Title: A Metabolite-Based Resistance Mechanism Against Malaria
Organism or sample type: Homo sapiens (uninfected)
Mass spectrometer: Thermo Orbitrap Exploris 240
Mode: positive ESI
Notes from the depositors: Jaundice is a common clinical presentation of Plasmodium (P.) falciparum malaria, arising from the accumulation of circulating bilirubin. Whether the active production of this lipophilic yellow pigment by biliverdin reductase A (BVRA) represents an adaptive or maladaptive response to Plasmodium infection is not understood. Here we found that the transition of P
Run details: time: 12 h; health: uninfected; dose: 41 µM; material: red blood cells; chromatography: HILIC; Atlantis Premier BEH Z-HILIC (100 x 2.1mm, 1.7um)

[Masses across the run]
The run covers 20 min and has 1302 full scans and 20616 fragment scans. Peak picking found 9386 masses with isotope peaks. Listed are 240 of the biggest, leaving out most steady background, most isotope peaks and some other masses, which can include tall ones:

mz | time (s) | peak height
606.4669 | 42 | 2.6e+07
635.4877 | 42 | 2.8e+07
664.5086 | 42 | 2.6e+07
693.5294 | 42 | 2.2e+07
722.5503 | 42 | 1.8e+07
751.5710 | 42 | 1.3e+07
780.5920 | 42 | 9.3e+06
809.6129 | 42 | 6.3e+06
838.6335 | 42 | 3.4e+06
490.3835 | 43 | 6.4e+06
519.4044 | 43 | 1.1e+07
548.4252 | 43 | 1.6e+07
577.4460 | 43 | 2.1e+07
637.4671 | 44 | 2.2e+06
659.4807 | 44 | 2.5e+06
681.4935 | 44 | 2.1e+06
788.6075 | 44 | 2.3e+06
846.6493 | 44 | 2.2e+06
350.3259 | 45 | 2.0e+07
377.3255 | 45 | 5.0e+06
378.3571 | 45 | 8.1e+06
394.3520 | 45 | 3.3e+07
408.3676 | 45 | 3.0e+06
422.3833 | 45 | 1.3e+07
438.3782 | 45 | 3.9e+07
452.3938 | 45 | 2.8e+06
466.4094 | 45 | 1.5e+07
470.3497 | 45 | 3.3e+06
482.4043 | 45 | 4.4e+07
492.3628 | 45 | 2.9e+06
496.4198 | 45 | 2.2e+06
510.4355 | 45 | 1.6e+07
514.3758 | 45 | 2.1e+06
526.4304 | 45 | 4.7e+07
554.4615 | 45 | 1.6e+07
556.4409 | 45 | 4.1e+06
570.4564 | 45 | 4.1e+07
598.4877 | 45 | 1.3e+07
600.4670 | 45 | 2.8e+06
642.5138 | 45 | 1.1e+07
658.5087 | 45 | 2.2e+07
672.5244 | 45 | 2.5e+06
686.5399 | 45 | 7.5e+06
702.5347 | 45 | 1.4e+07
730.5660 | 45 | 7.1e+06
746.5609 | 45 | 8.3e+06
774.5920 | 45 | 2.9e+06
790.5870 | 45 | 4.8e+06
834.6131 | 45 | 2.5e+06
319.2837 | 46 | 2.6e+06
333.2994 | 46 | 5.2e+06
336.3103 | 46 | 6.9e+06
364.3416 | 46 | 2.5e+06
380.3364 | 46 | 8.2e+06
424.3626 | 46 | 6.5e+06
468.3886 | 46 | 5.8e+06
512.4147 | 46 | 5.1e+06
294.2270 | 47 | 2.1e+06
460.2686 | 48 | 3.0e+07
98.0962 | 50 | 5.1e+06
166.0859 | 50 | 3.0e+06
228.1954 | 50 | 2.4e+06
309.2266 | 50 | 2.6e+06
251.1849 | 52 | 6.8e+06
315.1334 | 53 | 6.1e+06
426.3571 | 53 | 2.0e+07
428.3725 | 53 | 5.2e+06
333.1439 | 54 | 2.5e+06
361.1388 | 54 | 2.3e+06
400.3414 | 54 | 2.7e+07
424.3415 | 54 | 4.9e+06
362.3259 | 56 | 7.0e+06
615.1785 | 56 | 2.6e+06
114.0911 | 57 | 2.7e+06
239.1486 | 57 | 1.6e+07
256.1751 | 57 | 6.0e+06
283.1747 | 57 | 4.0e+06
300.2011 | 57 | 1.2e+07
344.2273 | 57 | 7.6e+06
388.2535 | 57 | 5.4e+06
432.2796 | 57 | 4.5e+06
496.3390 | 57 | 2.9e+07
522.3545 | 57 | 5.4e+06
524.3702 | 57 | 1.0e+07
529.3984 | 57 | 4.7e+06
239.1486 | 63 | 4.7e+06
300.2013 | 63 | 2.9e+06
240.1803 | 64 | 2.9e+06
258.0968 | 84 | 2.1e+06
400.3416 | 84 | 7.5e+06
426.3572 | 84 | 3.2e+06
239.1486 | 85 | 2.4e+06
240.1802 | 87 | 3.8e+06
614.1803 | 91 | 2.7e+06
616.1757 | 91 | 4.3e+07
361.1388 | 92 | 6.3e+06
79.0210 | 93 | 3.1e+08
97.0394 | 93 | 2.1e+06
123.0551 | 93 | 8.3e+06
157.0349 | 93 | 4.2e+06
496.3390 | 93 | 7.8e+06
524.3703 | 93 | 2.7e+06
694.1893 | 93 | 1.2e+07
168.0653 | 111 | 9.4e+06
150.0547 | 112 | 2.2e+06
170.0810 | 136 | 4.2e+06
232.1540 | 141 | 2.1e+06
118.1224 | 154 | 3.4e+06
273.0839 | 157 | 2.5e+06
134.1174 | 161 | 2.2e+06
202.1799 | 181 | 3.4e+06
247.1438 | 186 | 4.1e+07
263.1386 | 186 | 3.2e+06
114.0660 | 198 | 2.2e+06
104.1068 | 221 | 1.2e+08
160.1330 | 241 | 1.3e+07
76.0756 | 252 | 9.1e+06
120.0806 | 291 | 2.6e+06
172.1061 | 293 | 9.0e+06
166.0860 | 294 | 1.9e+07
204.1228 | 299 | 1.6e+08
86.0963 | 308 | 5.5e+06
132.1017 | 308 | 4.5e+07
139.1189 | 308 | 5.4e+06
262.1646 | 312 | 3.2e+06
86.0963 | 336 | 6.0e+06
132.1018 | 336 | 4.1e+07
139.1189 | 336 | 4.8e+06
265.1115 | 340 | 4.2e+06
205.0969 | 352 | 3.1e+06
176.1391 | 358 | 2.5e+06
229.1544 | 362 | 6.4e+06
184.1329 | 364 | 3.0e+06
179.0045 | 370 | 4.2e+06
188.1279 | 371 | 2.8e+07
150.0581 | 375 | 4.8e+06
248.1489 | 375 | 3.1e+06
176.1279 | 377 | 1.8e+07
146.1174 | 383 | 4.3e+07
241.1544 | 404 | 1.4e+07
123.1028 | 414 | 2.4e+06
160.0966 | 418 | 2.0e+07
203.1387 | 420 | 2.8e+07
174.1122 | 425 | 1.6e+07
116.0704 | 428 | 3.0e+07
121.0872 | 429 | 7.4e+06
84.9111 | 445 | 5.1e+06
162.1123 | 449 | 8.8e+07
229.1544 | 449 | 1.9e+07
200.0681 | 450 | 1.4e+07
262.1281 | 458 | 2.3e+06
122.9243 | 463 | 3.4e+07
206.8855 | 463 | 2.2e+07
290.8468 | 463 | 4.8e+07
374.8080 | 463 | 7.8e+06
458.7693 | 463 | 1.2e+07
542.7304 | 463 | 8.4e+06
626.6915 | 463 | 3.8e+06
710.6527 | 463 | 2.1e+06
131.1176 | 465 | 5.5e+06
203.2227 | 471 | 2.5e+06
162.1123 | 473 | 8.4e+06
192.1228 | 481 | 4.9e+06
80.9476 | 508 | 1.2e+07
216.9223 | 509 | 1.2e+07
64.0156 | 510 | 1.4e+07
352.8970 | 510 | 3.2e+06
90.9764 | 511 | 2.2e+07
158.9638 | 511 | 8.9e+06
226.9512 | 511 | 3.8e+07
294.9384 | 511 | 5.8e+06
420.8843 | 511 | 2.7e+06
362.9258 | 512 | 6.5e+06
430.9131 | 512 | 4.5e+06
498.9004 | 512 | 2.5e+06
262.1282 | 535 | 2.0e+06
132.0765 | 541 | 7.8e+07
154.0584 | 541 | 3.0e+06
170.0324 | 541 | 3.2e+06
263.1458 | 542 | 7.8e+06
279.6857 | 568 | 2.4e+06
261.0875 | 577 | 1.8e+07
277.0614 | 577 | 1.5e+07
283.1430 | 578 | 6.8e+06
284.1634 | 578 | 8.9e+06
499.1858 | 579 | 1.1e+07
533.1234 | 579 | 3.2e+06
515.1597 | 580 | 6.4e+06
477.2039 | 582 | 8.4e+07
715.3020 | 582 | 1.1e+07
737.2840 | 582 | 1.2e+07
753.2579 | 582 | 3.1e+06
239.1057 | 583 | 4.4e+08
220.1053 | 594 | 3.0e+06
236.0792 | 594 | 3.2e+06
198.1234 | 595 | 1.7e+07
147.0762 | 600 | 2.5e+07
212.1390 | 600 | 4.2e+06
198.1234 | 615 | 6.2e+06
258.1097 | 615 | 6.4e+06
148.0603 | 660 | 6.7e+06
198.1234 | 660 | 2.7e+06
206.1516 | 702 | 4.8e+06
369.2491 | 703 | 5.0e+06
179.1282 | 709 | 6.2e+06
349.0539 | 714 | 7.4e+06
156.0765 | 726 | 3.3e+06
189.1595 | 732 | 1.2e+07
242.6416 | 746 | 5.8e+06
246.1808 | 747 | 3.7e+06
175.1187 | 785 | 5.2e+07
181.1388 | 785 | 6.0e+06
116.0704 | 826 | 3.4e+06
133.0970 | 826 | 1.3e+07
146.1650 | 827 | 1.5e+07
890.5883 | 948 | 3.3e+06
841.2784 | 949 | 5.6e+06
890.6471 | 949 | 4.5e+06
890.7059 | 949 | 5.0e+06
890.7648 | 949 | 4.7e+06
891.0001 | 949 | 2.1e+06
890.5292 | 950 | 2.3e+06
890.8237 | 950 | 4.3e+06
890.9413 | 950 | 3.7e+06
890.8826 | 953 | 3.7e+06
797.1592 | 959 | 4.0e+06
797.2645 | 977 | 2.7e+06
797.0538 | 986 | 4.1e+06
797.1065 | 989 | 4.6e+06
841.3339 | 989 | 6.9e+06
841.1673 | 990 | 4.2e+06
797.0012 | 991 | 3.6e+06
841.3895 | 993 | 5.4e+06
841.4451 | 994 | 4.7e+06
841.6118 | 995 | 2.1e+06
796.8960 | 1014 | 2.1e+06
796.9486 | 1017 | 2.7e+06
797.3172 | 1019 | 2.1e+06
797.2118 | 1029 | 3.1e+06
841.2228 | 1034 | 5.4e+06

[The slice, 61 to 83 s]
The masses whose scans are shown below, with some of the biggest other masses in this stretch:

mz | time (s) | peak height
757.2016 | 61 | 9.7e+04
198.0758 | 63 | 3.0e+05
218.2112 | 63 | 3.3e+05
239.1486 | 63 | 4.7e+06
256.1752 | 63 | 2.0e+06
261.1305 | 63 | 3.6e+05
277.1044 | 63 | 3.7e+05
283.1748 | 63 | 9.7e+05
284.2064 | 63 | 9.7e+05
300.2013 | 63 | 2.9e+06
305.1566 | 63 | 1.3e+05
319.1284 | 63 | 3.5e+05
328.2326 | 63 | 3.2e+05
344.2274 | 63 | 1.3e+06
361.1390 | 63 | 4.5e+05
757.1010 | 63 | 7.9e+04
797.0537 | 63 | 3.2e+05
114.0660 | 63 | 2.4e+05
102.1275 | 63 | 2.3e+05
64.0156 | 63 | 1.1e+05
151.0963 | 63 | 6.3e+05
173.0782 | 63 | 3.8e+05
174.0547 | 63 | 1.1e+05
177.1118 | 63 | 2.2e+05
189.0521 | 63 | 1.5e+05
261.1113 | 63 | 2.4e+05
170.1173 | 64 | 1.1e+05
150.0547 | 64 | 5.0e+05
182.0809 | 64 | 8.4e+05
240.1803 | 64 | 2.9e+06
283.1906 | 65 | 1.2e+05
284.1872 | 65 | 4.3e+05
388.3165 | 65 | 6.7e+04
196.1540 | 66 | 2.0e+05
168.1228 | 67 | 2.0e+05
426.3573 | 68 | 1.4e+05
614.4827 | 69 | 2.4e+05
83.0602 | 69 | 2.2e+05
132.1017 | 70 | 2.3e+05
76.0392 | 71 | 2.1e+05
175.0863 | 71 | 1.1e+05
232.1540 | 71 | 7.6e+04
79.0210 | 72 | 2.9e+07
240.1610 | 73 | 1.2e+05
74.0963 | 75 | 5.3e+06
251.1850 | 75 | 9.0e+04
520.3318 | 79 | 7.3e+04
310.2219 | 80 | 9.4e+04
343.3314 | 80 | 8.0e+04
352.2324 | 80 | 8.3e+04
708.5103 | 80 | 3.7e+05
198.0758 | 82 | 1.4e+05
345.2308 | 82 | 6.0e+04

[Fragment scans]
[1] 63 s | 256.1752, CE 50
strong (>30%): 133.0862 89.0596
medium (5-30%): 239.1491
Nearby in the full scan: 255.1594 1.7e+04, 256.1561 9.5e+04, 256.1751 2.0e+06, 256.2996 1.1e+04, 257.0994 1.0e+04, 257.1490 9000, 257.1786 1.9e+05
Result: C10H22O6, seen as [M+NH4]+; assigned to pentaethylene glycol, OCCOCCOCCOCCOCCO. Class: Organooxygen compounds.
Chance of each structure for C10H22O6 [M+NH4]+:
0.90 pentaethylene glycol, OCCOCCOCCOCCOCCO
0.10 not listed
Fragment ions:
239.1491 = C10H23O6+ loss of NH3
133.0862 = C6H13O3+ from *CCOCCOCCO
89.0596 = C4H9O2+ from *CCOCCO

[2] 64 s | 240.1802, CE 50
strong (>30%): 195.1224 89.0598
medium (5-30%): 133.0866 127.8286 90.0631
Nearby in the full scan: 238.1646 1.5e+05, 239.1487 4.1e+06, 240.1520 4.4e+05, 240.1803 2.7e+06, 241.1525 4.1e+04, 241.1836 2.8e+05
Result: Ion formula probably C10H26NO5+.
Fragment ions:
195.1224 = C8H19O5+ loss of C2H7N
89.0598 = C4H9O2+

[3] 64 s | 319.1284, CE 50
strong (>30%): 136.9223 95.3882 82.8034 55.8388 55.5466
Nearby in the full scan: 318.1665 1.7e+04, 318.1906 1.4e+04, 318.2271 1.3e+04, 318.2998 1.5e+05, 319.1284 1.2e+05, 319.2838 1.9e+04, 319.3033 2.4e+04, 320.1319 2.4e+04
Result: Composition C16H19N2O5+; not identified further. A better scan would help confirm this. Some main peaks are unassigned, so the spectrum may be mixed.

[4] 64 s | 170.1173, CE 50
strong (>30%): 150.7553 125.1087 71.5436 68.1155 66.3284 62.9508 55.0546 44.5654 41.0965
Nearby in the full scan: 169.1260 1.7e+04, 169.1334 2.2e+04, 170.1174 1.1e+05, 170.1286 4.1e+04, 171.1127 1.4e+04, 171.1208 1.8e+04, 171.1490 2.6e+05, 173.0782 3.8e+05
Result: Composition C9H16NO2+; not identified further. Some main peaks are unassigned, so the spectrum may be mixed.

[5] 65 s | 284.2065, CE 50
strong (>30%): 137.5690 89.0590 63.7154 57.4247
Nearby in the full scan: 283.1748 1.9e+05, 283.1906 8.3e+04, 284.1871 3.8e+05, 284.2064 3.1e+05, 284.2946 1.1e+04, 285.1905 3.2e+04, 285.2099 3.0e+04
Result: Ion formula probably C12H30NO6+. A better scan would help confirm this. Some main peaks are unassigned, so the spectrum may be mixed. The spectrum may be mixed.

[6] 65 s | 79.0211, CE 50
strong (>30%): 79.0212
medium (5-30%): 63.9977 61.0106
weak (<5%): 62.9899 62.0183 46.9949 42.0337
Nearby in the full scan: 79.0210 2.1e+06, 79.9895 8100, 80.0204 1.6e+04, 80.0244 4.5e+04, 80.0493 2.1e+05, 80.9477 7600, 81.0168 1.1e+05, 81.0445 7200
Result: [M+H]+ of C2H6OS, probably Dimethyl sulfoxide, C[S+](C)[O-].
Chance of each structure for C2H6OS [M+H]+:
0.78 Dimethyl sulfoxide, C[S+](C)[O-]
0.22 not listed
Fragment ions:
79.0212 = C2H7OS+ precursor
62.9899 = CH3OS+ loss of CH4
61.0106 = C2H5S+ loss of H2O

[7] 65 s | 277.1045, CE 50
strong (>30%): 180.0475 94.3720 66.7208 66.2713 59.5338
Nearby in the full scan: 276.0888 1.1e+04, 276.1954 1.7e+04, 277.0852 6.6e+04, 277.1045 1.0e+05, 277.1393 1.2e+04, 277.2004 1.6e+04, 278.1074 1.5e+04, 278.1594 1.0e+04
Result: Appears at about the same time as scan 1, and together they fit one molecule, C10H22O6, as [M+NH4]+ there and [M+K]+ here. That would make the ion C10H22KO6+.

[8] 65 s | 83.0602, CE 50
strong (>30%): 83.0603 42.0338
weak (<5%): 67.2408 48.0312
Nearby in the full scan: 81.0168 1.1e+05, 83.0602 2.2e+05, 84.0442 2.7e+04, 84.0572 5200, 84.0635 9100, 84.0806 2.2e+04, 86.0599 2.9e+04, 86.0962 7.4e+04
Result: Composition C4H7N2+; not identified further. A better scan would help confirm this.
Fragment ions:
83.0603 = C4H7N2+ precursor
42.0338 = C2H4N+ loss of C2H3N

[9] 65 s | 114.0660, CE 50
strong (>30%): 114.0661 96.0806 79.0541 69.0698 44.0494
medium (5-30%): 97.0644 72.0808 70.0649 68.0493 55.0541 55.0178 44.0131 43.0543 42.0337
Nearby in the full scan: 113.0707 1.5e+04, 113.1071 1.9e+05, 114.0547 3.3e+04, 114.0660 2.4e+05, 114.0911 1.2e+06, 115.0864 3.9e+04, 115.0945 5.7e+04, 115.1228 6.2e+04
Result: C4H8N3O+; most likely C4H7N3O as [M+H]+. No structure assigned. The spectrum may be mixed.

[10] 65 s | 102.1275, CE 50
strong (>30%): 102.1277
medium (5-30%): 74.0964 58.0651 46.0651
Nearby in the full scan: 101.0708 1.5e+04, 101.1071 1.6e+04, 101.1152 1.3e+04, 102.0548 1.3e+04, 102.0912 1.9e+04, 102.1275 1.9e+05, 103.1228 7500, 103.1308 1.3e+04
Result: [M+H]+ of C6H15N; a weak lead is Triethylamine, CCN(CC)CC or something close to it. Class: Organonitrogen compounds.
Chance of each structure for C6H15N [M+H]+:
0.48 Triethylamine, CCN(CC)CC
0.52 not listed
Fragment ions:
102.1277 = C6H16N+ precursor
74.0964 = C4H12N+ loss of C2H4
58.0651 = C3H8N+ loss of C3H8
46.0651 = C2H8N+ loss of C4H8

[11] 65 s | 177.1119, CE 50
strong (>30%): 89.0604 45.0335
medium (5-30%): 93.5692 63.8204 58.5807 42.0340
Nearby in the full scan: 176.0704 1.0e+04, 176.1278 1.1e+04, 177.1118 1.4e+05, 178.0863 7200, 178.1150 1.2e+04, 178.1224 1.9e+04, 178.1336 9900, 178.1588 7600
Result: C8H17O4+; most likely C8H16O4 as [M+H]+. No structure assigned.
Chance of each structure for C8H16O4 [M+H]+:
0.43 12-Crown-4, C1COCCOCCOCCO1
0.29 Metaldehyde, CC1OC(C)OC(C)OC(C)O1
0.06 2,7-dimethyl-1,3,6,8-tetraoxecane, CC1OCCOC(C)OCCO1
0.04 2-methyl-1,3,6,9-tetraoxacycloundecane, CC1OCCOCCOCCO1
0.18 not listed
Fragment ions:
89.0604 = C4H9O2+ loss of C4H8O2
45.0335 = C2H5O+ loss of C6H12O3

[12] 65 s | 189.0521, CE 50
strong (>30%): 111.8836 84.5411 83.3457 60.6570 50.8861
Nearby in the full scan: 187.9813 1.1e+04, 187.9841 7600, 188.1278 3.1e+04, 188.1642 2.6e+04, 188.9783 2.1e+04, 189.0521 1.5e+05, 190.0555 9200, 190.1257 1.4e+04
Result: Composition C6H14KO4+; not identified further. This ion alone may not settle the call. Some main peaks are unassigned, so the spectrum may be mixed.

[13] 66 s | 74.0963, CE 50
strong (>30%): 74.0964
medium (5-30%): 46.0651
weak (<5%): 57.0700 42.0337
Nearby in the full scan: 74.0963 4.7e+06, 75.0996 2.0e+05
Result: Composition C4H12N+; not identified further. Class: Organonitrogen compounds. May be an in-source fragment.
Fragment ions:
74.0964 = C4H12N+ precursor
57.0700 = C4H9+ loss of NH3
46.0651 = C2H8N+ loss of C2H4

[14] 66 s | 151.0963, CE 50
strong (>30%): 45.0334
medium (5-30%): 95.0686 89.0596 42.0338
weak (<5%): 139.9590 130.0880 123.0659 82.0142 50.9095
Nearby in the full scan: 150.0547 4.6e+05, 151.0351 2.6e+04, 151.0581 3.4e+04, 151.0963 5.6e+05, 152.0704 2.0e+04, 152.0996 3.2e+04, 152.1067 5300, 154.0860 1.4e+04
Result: Elutes with scan 12, and together they fit one molecule, C6H14O4, as [M+K]+ there and [M+H]+ here. [M+H]+ of C6H14O4; best candidate, uncertain: Triethylene glycol, OCCOCCOCCO. Class: Organooxygen compounds.
Chance of each structure for C6H14O4 [M+H]+:
0.54 Triethylene glycol, OCCOCCOCCO
0.46 not listed
Fragment ions:
89.0596 = C4H9O2+ loss of C2H6O2
45.0334 = C2H5O+ loss of C4H10O3

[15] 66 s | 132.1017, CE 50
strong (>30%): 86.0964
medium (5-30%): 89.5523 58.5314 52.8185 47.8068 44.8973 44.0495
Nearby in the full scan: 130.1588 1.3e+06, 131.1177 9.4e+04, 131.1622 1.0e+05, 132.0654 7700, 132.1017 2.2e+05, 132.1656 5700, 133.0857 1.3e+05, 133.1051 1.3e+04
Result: C6H14NO2+; most likely C6H13NO2 as [M+H]+. No structure assigned. Class: Carboxylic acids and derivatives.
Chance of each structure for C6H13NO2 [M+H]+:
0.38 Leucine, CC(C)CC(N)C(=O)O
0.62 not listed
Fragment ions:
86.0964 = C5H12N+ loss of CH2O2
44.0495 = C2H6N+ loss of C4H8O2

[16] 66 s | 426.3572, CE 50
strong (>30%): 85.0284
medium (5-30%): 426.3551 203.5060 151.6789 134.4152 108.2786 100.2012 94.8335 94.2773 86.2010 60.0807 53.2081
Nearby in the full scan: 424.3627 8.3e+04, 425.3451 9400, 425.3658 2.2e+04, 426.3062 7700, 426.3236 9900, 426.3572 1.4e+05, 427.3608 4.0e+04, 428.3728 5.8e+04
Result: Composition C25H48NO4+; not identified further. Class: Fatty Acyls.
Fragment ions:
426.3551 = C25H48NO4+ precursor
85.0284 = C4H5O2+
60.0807 = C3H10N+

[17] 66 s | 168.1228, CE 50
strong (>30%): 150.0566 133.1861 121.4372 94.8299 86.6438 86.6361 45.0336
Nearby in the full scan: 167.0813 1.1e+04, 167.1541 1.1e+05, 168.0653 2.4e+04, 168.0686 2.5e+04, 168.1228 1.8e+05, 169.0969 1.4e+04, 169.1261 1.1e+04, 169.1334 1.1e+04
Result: Appears at about the same time as scan 12, and together they fit one molecule, C6H14O4, as [M+K]+ there and [M+NH4]+ here. The ion is then C6H18NO4+.

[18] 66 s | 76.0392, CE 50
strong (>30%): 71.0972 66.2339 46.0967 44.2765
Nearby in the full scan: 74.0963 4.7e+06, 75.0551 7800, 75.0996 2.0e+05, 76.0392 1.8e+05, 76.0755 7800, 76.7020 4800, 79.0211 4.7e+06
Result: Ion formula probably C2H6NO2+. A better scan would help confirm this. Some main peaks are unassigned, so the spectrum may be mixed.

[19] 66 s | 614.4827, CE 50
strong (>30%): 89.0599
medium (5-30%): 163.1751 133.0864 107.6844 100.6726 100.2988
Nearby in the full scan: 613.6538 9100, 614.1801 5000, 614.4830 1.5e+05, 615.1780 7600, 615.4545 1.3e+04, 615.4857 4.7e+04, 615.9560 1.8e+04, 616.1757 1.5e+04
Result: [M+NH4]+ of C31H64O10; a weak lead is CCCCCCCCCCCCCOCCOCCOCCOCCOCCOCCOCCOCCOCCO or something close to it.
Chance of each structure for C31H64O10 [M+NH4]+:
0.28 CCCCCCCCCCCCCOCCOCCOCCOCCOCCOCCOCCOCCOCCO
0.72 not listed
Fragment ions:
133.0864 = C6H13O3+
89.0599 = C4H9O2+

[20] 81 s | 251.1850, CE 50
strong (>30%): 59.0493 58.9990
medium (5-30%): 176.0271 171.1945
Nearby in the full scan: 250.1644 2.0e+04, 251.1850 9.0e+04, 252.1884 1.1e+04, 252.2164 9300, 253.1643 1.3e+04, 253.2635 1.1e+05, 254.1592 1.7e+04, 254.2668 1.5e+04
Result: Composition C12H27O5+; not identified further.
Chance of each structure for C12H26O5 [M+H]+:
0.37 Tetrapropylene glycol, CC(O)COC(C)COC(C)COC(C)CO
0.63 not listed
Fragment ions:
59.0493 = C3H7O+ loss of C9H20O4

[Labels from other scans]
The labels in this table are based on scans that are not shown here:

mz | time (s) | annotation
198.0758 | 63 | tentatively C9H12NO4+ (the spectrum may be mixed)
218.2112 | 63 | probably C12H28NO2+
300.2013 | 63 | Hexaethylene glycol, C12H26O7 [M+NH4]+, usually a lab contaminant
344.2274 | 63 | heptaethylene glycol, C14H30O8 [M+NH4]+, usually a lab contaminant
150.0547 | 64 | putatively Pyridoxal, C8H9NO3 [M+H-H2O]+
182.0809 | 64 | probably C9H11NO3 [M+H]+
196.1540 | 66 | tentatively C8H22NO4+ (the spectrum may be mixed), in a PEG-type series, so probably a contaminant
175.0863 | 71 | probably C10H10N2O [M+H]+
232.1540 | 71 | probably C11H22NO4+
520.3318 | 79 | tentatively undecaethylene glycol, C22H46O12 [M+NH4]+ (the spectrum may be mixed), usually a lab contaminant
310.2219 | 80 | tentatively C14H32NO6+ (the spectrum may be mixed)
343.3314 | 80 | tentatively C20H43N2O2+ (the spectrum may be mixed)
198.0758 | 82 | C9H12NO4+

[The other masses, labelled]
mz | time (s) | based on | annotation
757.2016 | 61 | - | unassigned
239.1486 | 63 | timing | probably [M+H]+ of the molecule that gives 256.1752 (pentaethylene glycol), usually a lab contaminant
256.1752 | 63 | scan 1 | pentaethylene glycol, C10H22O6 [M+NH4]+, usually a lab contaminant
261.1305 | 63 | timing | probably [M+Na]+ of the molecule that gives 256.1752 (pentaethylene glycol), usually a lab contaminant
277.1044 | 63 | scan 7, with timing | probably [M+K]+ of the molecule that gives 256.1752 (pentaethylene glycol), usually a lab contaminant
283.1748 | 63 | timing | probably [M+H]+ of the molecule that gives 300.2013 (Hexaethylene glycol), usually a lab contaminant
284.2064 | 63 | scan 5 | tentatively C12H30NO6+ (the spectrum may be mixed)
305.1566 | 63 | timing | probably [M+Na]+ of the molecule that gives 300.2013 (Hexaethylene glycol), usually a lab contaminant
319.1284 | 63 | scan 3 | probably C16H19N2O5+ (the spectrum may be mixed)
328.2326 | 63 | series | probably a PEG-type polymer or detergent, in a series with steps of C2H4O
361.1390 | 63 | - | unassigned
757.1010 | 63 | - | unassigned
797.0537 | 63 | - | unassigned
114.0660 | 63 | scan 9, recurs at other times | probably C4H7N3O [M+H]+ (the spectrum may be mixed) (perhaps background, or a peak's tail)
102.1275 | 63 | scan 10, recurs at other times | tentatively Triethylamine or an isomer, C6H15N [M+H]+, usually a lab contaminant (perhaps background, or a peak's tail)
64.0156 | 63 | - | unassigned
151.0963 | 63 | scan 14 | tentatively Triethylene glycol, C6H14O4 [M+H]+, usually a lab contaminant
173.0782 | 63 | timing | probably [M+Na]+ of the molecule that gives 151.0963 (tentatively Triethylene glycol), usually a lab contaminant
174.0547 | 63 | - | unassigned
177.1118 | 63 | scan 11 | probably C8H16O4 [M+H]+
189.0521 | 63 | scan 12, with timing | probably [M+K]+ of the molecule that gives 151.0963 (tentatively Triethylene glycol), usually a lab contaminant
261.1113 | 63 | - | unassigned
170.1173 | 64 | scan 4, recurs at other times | probably C9H16NO2+ (the spectrum may be mixed) (perhaps background, or a peak's tail)
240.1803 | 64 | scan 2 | tentatively C10H26NO5+, in a PEG-type series, so probably a contaminant
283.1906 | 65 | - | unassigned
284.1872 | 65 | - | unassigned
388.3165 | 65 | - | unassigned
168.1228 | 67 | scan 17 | probably C6H18NO4+ (the spectrum may be mixed), in a PEG-type series, so probably a contaminant
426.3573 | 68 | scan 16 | C25H48NO4+
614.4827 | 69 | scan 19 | tentatively CCCCCCCCCCCCCOCCOCCOCCOCCOCCOCCOCCOCCOCCO or an isomer, C31H64O10 [M+NH4]+, usually a lab contaminant
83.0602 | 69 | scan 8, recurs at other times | probably C4H7N2+ (perhaps background, or a peak's tail)
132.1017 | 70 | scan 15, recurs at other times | probably C6H13NO2 [M+H]+ (perhaps background, or a peak's tail)
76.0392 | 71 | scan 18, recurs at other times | tentatively C2H6NO2+ (the spectrum may be mixed) (perhaps background, or a peak's tail)
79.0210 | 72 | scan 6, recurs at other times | likely Dimethyl sulfoxide, C2H6OS [M+H]+, usually a lab contaminant (perhaps background, or a peak's tail)
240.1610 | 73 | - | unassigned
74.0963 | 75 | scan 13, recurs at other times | C4H12N+ (perhaps background, or a peak's tail)
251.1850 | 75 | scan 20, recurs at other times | C12H27O5+ (perhaps background, or a peak's tail)
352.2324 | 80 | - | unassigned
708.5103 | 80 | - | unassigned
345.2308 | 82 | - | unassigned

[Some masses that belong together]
- At 63 s, 4 masses probably come from one molecule, pentaethylene glycol (C10H22O6), usually a lab contaminant: 256.1752 [M+NH4]+, 239.1486 [M+H]+, 261.1305 [M+Na]+ and 277.1044 [M+K]+.
- At 63 s, 3 masses probably come from one molecule, Hexaethylene glycol (C12H26O7), usually a lab contaminant: 300.2013 [M+NH4]+, 283.1748 [M+H]+ and 305.1566 [M+Na]+.
- At 63 s, 3 masses probably come from one molecule, tentatively Triethylene glycol (C6H14O4), usually a lab contaminant: 151.0963 [M+H]+, 173.0782 [M+Na]+ and 189.0521 [M+K]+.